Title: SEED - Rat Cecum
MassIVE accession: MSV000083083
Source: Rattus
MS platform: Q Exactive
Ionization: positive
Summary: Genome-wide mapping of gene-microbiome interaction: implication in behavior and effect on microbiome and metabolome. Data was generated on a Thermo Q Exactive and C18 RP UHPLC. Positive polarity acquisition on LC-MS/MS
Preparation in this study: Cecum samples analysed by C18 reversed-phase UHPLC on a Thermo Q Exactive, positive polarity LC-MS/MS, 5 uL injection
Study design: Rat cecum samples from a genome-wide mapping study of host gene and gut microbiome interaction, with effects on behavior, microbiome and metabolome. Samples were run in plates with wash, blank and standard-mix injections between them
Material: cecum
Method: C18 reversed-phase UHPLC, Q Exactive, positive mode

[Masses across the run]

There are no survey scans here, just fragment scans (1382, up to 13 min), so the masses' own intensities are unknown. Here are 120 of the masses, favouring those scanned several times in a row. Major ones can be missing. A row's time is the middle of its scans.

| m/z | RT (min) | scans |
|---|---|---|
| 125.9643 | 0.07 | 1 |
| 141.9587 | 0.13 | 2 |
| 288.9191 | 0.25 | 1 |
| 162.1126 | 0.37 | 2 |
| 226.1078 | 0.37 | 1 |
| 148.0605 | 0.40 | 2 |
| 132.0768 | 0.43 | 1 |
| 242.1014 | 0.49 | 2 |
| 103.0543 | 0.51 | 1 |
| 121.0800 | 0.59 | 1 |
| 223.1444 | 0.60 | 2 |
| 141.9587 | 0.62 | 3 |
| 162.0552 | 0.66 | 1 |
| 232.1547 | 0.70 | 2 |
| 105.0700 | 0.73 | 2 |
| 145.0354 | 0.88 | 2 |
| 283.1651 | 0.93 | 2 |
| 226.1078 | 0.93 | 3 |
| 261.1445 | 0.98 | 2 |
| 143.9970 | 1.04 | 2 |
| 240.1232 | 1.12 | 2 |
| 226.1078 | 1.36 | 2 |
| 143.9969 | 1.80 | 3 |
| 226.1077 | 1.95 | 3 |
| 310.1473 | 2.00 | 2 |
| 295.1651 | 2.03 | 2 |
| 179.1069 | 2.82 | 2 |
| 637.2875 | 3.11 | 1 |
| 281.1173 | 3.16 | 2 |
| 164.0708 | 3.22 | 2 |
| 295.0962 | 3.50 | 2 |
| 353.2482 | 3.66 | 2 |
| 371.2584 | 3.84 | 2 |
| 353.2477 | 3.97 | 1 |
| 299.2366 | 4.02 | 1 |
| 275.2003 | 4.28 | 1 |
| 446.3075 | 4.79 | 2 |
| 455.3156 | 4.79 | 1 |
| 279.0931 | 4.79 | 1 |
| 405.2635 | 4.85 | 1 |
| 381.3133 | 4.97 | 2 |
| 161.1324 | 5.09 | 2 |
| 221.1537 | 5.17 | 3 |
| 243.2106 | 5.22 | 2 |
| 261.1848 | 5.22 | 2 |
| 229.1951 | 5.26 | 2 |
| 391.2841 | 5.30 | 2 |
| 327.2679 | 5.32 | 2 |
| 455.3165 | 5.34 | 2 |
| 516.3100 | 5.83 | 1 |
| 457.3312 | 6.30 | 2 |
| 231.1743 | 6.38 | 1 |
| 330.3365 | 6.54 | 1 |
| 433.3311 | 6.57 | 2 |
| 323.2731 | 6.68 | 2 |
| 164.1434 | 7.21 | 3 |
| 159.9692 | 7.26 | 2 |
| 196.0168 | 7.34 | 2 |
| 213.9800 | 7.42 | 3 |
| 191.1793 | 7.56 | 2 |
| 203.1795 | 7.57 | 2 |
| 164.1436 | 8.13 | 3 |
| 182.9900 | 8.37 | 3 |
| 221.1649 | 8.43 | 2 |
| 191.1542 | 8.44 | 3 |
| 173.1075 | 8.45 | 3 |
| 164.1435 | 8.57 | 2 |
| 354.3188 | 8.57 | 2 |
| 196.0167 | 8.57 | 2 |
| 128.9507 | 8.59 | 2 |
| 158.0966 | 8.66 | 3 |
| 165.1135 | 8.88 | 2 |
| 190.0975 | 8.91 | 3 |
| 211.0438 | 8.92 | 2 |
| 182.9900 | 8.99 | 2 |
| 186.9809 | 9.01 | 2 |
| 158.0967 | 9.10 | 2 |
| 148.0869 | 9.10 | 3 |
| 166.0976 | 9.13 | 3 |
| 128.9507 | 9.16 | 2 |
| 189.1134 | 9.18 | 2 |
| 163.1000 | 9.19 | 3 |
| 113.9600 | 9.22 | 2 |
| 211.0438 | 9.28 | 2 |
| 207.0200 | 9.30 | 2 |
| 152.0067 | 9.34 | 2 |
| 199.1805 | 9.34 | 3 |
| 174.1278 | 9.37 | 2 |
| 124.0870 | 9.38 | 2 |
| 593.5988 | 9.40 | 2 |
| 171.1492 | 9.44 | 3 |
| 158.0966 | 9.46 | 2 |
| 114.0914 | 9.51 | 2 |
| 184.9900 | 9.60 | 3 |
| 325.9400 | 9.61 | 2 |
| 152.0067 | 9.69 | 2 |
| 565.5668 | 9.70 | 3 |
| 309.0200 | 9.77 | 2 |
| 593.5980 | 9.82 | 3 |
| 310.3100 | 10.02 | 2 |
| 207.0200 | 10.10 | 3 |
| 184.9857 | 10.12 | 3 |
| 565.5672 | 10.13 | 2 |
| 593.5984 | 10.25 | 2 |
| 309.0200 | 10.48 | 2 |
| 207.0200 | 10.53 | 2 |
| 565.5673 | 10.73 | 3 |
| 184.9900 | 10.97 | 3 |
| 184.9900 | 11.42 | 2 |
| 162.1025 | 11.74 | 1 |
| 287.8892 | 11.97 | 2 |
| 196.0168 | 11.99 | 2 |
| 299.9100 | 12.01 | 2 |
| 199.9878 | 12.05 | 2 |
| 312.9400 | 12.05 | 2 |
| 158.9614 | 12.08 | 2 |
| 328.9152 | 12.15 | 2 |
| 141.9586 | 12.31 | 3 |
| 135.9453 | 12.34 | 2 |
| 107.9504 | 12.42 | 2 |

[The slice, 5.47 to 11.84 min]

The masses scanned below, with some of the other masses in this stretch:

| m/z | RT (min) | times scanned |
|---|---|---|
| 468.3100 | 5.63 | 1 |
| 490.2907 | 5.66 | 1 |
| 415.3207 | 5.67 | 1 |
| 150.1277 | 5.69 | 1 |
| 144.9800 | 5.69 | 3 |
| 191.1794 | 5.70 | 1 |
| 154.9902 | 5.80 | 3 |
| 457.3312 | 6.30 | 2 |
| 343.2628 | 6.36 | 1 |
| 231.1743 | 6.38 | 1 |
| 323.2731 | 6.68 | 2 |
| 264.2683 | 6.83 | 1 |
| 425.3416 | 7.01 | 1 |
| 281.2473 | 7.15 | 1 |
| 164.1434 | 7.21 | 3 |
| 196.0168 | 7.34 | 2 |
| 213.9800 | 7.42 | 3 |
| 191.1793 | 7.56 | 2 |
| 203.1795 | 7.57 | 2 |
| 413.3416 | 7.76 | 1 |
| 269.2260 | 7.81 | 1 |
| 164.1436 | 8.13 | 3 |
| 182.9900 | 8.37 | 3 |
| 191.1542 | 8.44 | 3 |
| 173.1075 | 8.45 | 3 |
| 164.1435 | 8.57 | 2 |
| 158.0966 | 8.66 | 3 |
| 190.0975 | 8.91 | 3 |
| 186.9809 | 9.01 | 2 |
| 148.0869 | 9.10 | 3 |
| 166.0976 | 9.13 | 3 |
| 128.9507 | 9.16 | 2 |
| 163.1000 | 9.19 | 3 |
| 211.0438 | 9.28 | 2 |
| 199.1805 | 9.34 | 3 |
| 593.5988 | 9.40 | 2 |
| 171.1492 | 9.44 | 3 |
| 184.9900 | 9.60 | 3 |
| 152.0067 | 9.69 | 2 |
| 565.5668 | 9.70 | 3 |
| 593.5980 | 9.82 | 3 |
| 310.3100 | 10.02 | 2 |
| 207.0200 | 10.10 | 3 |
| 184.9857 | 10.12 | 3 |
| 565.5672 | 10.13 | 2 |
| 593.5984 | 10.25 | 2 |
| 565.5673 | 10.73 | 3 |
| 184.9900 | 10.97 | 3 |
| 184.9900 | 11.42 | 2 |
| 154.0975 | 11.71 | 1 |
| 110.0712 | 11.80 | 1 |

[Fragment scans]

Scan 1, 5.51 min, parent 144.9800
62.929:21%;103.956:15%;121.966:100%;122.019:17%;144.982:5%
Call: Likely inorganic or metal-containing ion. (p = 0.80)

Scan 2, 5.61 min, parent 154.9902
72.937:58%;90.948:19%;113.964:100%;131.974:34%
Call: Likely inorganic or metal-containing ion. (p = 0.80)

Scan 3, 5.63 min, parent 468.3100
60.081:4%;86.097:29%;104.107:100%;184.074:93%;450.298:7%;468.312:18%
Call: LPC 14:0, C22H46NO7P, [M+H]+; lysophosphatidylcholine by its class-specific fragments.
Peaks:
- 60.081: C3H10N+
- 86.097: C5H12N+
- 104.107: C5H14NO+
- 184.074: C5H15NO4P+
- 450.298: C22H45NO6P+ loss of H2O
- 468.312: precursor

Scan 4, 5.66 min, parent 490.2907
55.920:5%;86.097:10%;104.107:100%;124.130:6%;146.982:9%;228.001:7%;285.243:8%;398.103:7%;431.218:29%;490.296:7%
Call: Appears at about the same time as scan 3, and the two masses fit one molecule, C22H46NO7P, as [M+H]+ there and [M+Na]+ here. [M+Na]+ of LPC 14:0, C22H46NO7P; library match, given at the level the spectrum supports.
Peaks:
- 86.097: C5H12N+
- 104.107: C5H14NO+
- 146.982: C2H5NaO4P+
- 285.243: C17H33O3+
- 431.218: C19H37NaO7P+ loss of C3H9N
- 490.296: precursor

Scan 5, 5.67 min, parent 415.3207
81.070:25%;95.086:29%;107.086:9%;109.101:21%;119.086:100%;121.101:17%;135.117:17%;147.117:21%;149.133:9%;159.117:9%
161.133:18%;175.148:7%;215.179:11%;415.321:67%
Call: The ion is C27H43O3+. (p = 1.00).
Peaks:
- 81.070: C6H9+
- 95.086: C7H11+
- 107.086: C8H11+
- 109.101: C8H13+
- 119.086: C9H11+
- 121.101: C9H13+
- 135.117: C10H15+
- 147.117: C11H15+
- 149.133: C11H17+
- 159.117: C12H15+
- 161.133: C12H17+
- 175.148: C13H19+
- 215.179: C16H23+
- 415.321: precursor

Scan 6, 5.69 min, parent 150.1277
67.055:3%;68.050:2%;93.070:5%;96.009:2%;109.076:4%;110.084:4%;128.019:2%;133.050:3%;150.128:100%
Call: The ion is C10H16N+.

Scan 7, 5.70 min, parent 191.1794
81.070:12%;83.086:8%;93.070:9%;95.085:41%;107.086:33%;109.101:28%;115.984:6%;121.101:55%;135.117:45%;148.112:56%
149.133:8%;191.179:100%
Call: The ion is C14H23+. (p = 1.00).
Peaks:
- 81.070: C6H9+
- 83.086: C6H11+
- 93.070: C7H9+ loss of C7H14
- 95.085: C7H11+ loss of C7H12
- 107.086: C8H11+ loss of C6H12
- 109.101: C8H13+ loss of C6H10
- 121.101: C9H13+ loss of C5H10
- 135.117: C10H15+ loss of C4H8
- 149.133: C11H17+ loss of C3H6
- 191.179: precursor

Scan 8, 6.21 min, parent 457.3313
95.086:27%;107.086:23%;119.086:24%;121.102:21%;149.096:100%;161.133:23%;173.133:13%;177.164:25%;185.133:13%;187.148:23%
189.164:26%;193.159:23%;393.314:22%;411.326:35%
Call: Ion C29H45O4+, likely [M+H]+ of C29H44O4; structure open. (p = 0.86).
Peaks:
- 95.086: C7H11+
- 107.086: C8H11+
- 119.086: C9H11+
- 121.102: C9H13+
- 149.096: C10H13O+
- 161.133: C12H17+
- 173.133: C13H17+
- 177.164: C13H21+
- 185.133: C14H17+
- 187.148: C14H19+
- 189.164: C14H21+
- 193.159: C13H21O+
- 411.326: C28H43O2+ loss of CH2O2
Possible structures for C29H44O4 [M+H]+ (probability):
- 30-Norhederagenin, C=C1CCC2(C(=O)O)CCC3(C)C(=CCC4C5(C)CCC(O)C(C)(CO)C5CCC43C)C2C1 (11%)
- CC(C)=CCCC1=C2C(CC3(C)C2CC(O)C2C4(C)CCC(O)C(C)C4CCC23C)OC1=O (4%)
- none of these (85%)

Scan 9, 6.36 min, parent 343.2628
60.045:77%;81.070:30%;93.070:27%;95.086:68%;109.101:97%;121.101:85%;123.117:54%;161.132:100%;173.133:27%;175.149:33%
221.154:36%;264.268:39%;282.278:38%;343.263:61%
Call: The ion is C23H35O2+. (p = 0.98).
Peaks:
- 81.070: C6H9+
- 93.070: C7H9+
- 95.086: C7H11+
- 109.101: C8H13+
- 121.101: C9H13+
- 123.117: C9H15+
- 161.132: C12H17+
- 173.133: C13H17+
- 175.149: C13H19+
- 221.154: C14H21O2+
- 343.263: precursor

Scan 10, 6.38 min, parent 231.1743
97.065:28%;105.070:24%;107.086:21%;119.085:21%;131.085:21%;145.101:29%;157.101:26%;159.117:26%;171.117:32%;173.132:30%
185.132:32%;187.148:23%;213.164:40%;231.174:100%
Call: The ion is C16H23O+. (p = 1.00).
Peaks:
- 97.065: C6H9O+
- 105.070: C8H9+
- 107.086: C8H11+
- 119.085: C9H11+
- 131.085: C10H11+
- 145.101: C11H13+ loss of C5H10O
- 157.101: C12H13+ loss of C4H10O
- 159.117: C12H15+ loss of C4H8O
- 171.117: C13H15+ loss of C3H8O
- 173.132: C13H17+ loss of C3H6O
- 185.132: C14H17+ loss of C2H6O
- 187.148: C14H19+ loss of C2H4O
- 213.164: C16H21+ loss of H2O
- 231.174: precursor

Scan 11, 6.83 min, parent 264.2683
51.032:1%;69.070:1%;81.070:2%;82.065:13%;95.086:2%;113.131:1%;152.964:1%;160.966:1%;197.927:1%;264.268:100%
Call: The ion is C18H34N+. (p = 0.94).
Peaks:
- 69.070: C5H9+
- 81.070: C6H9+
- 82.065: C5H8N+
- 95.086: C7H11+
- 264.268: precursor

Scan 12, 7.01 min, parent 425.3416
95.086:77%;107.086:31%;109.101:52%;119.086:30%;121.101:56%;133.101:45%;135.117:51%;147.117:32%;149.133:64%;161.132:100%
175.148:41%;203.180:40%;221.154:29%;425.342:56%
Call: The ion is C29H45O2+. (p = 1.00).
Peaks:
- 95.086: C7H11+
- 107.086: C8H11+
- 109.101: C8H13+
- 119.086: C9H11+
- 121.101: C9H13+
- 133.101: C10H13+
- 135.117: C10H15+
- 147.117: C11H15+
- 149.133: C11H17+
- 161.132: C12H17+
- 175.148: C13H19+
- 203.180: C15H23+
- 221.154: C14H21O2+
- 425.342: precursor

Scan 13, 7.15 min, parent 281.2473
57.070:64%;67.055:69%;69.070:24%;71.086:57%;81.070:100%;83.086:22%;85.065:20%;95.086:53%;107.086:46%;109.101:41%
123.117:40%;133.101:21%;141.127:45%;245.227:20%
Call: The ion is C18H33O2+. (p = 1.00).
Peaks:
- 57.070: C4H9+
- 67.055: C5H7+
- 69.070: C5H9+
- 71.086: C5H11+
- 81.070: C6H9+
- 83.086: C6H11+
- 85.065: C5H9O+
- 95.086: C7H11+
- 107.086: C8H11+
- 109.101: C8H13+
- 123.117: C9H15+
- 133.101: C10H13+
- 141.127: C9H17O+
- 245.227: C18H29+ loss of 2 H2O

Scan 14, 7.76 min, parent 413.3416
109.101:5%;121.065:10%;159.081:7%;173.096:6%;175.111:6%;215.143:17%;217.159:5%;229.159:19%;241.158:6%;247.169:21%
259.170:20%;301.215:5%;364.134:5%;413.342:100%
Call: The ion is C28H45O2+. (p = 0.97).
Peaks:
- 109.101: C8H13+
- 121.065: C8H9O+
- 159.081: C11H11O+
- 173.096: C12H13O+
- 175.111: C12H15O+
- 215.143: C15H19O+
- 217.159: C15H21O+
- 229.159: C16H21O+
- 241.158: C17H21O+
- 247.169: C16H23O2+
- 259.170: C17H23O2+
- 413.342: precursor

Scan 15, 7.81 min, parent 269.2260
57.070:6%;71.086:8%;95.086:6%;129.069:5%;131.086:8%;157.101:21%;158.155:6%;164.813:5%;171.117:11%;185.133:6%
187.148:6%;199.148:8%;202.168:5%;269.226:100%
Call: The ion is C20H29+. (p = 0.99).
Peaks:
- 57.070: C4H9+
- 71.086: C5H11+
- 95.086: C7H11+
- 129.069: C10H9+
- 131.086: C10H11+
- 157.101: C12H13+
- 171.117: C13H15+ loss of C7H14
- 185.133: C14H17+ loss of C6H12
- 187.148: C14H19+ loss of C6H10
- 199.148: C15H19+ loss of C5H10
- 269.226: precursor

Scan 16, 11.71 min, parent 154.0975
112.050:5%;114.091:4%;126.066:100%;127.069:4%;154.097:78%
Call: The ion is C7H12N3O+. (p = 1.00).
Peaks:
- 112.050: C4H6N3O+ loss of C3H6
- 114.091: C6H12NO+ loss of CN2
- 126.066: C5H8N3O+ loss of C2H4
- 154.097: precursor

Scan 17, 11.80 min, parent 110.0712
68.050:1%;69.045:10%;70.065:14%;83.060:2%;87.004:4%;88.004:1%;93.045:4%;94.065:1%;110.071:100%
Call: The ion is C5H8N3+. (p = 1.00).
Peaks:
- 68.050: C4H6N+ loss of CH2N2
- 69.045: C3H5N2+ loss of C2H3N
- 70.065: C4H8N+ loss of CN2
- 83.060: C4H7N2+ loss of HCN
- 93.045: C5H5N2+ loss of NH3
- 110.071: precursor

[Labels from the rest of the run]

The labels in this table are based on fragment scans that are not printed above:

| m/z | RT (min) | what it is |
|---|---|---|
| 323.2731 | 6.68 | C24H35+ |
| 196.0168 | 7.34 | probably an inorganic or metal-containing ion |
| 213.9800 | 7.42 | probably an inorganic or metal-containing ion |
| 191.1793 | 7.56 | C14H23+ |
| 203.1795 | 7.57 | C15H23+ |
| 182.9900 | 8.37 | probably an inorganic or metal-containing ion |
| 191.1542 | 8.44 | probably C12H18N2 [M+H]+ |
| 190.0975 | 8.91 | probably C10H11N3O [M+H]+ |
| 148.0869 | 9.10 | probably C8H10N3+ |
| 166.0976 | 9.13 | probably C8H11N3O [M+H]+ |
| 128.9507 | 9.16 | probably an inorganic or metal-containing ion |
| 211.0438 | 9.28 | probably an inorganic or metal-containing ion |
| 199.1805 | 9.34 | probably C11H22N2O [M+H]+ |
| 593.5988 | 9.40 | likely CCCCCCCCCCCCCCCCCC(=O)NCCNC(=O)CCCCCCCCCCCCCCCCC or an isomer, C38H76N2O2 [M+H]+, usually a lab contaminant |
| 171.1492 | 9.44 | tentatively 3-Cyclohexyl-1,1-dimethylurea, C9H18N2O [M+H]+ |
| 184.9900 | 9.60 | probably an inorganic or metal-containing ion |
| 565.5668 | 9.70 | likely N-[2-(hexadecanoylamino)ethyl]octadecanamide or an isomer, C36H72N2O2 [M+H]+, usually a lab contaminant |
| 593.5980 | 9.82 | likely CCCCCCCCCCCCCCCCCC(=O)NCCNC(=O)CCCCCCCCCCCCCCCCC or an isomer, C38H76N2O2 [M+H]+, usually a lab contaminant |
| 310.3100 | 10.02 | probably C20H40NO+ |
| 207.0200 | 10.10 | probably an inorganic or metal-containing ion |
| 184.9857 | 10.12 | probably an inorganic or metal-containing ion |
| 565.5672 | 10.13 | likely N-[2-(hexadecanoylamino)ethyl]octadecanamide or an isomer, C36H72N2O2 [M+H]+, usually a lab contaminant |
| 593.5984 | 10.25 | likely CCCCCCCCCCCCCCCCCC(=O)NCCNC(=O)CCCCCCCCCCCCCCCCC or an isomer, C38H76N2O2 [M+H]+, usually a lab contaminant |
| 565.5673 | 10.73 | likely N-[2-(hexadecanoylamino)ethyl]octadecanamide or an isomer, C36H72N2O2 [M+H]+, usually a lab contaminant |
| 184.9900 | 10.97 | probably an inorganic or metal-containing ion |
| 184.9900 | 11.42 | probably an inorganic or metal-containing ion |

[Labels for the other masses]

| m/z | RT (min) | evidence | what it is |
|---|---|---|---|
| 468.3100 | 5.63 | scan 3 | LPC 14:0, C22H46NO7P [M+H]+ |
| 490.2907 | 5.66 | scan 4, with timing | probably [M+Na]+ of the molecule that gives 468.3100 (LPC 14:0) |
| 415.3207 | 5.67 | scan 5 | C27H43O3+ |
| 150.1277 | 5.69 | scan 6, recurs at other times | probably C10H16N+ (perhaps background, or a peak's tail) |
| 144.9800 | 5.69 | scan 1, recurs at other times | probably an inorganic or metal-containing ion (perhaps background, or a peak's tail) |
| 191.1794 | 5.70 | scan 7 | C14H23+ |
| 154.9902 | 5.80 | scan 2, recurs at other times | probably an inorganic or metal-containing ion (perhaps background, or a peak's tail) |
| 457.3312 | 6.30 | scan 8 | probably C29H44O4 [M+H]+ |
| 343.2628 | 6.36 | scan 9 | C23H35O2+ |
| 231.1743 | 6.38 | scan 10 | C16H23O+ |
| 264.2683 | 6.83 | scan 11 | C18H34N+ |
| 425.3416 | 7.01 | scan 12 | C29H45O2+ |
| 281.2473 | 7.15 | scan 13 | C18H33O2+ |
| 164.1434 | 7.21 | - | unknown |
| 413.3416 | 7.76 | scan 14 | C28H45O2+ |
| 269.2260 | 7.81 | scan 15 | C20H29+ |
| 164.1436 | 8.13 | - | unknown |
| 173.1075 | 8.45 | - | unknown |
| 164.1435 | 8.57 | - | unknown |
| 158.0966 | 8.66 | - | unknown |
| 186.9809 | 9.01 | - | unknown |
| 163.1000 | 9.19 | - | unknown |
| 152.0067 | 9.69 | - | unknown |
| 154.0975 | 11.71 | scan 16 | C7H12N3O+ |
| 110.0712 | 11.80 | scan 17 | C5H8N3+ |

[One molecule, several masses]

- At 5.63 min, 2 masses probably come from one molecule, LPC 14:0 (C22H46NO7P): 468.3100 [M+H]+ and 490.2907 [M+Na]+.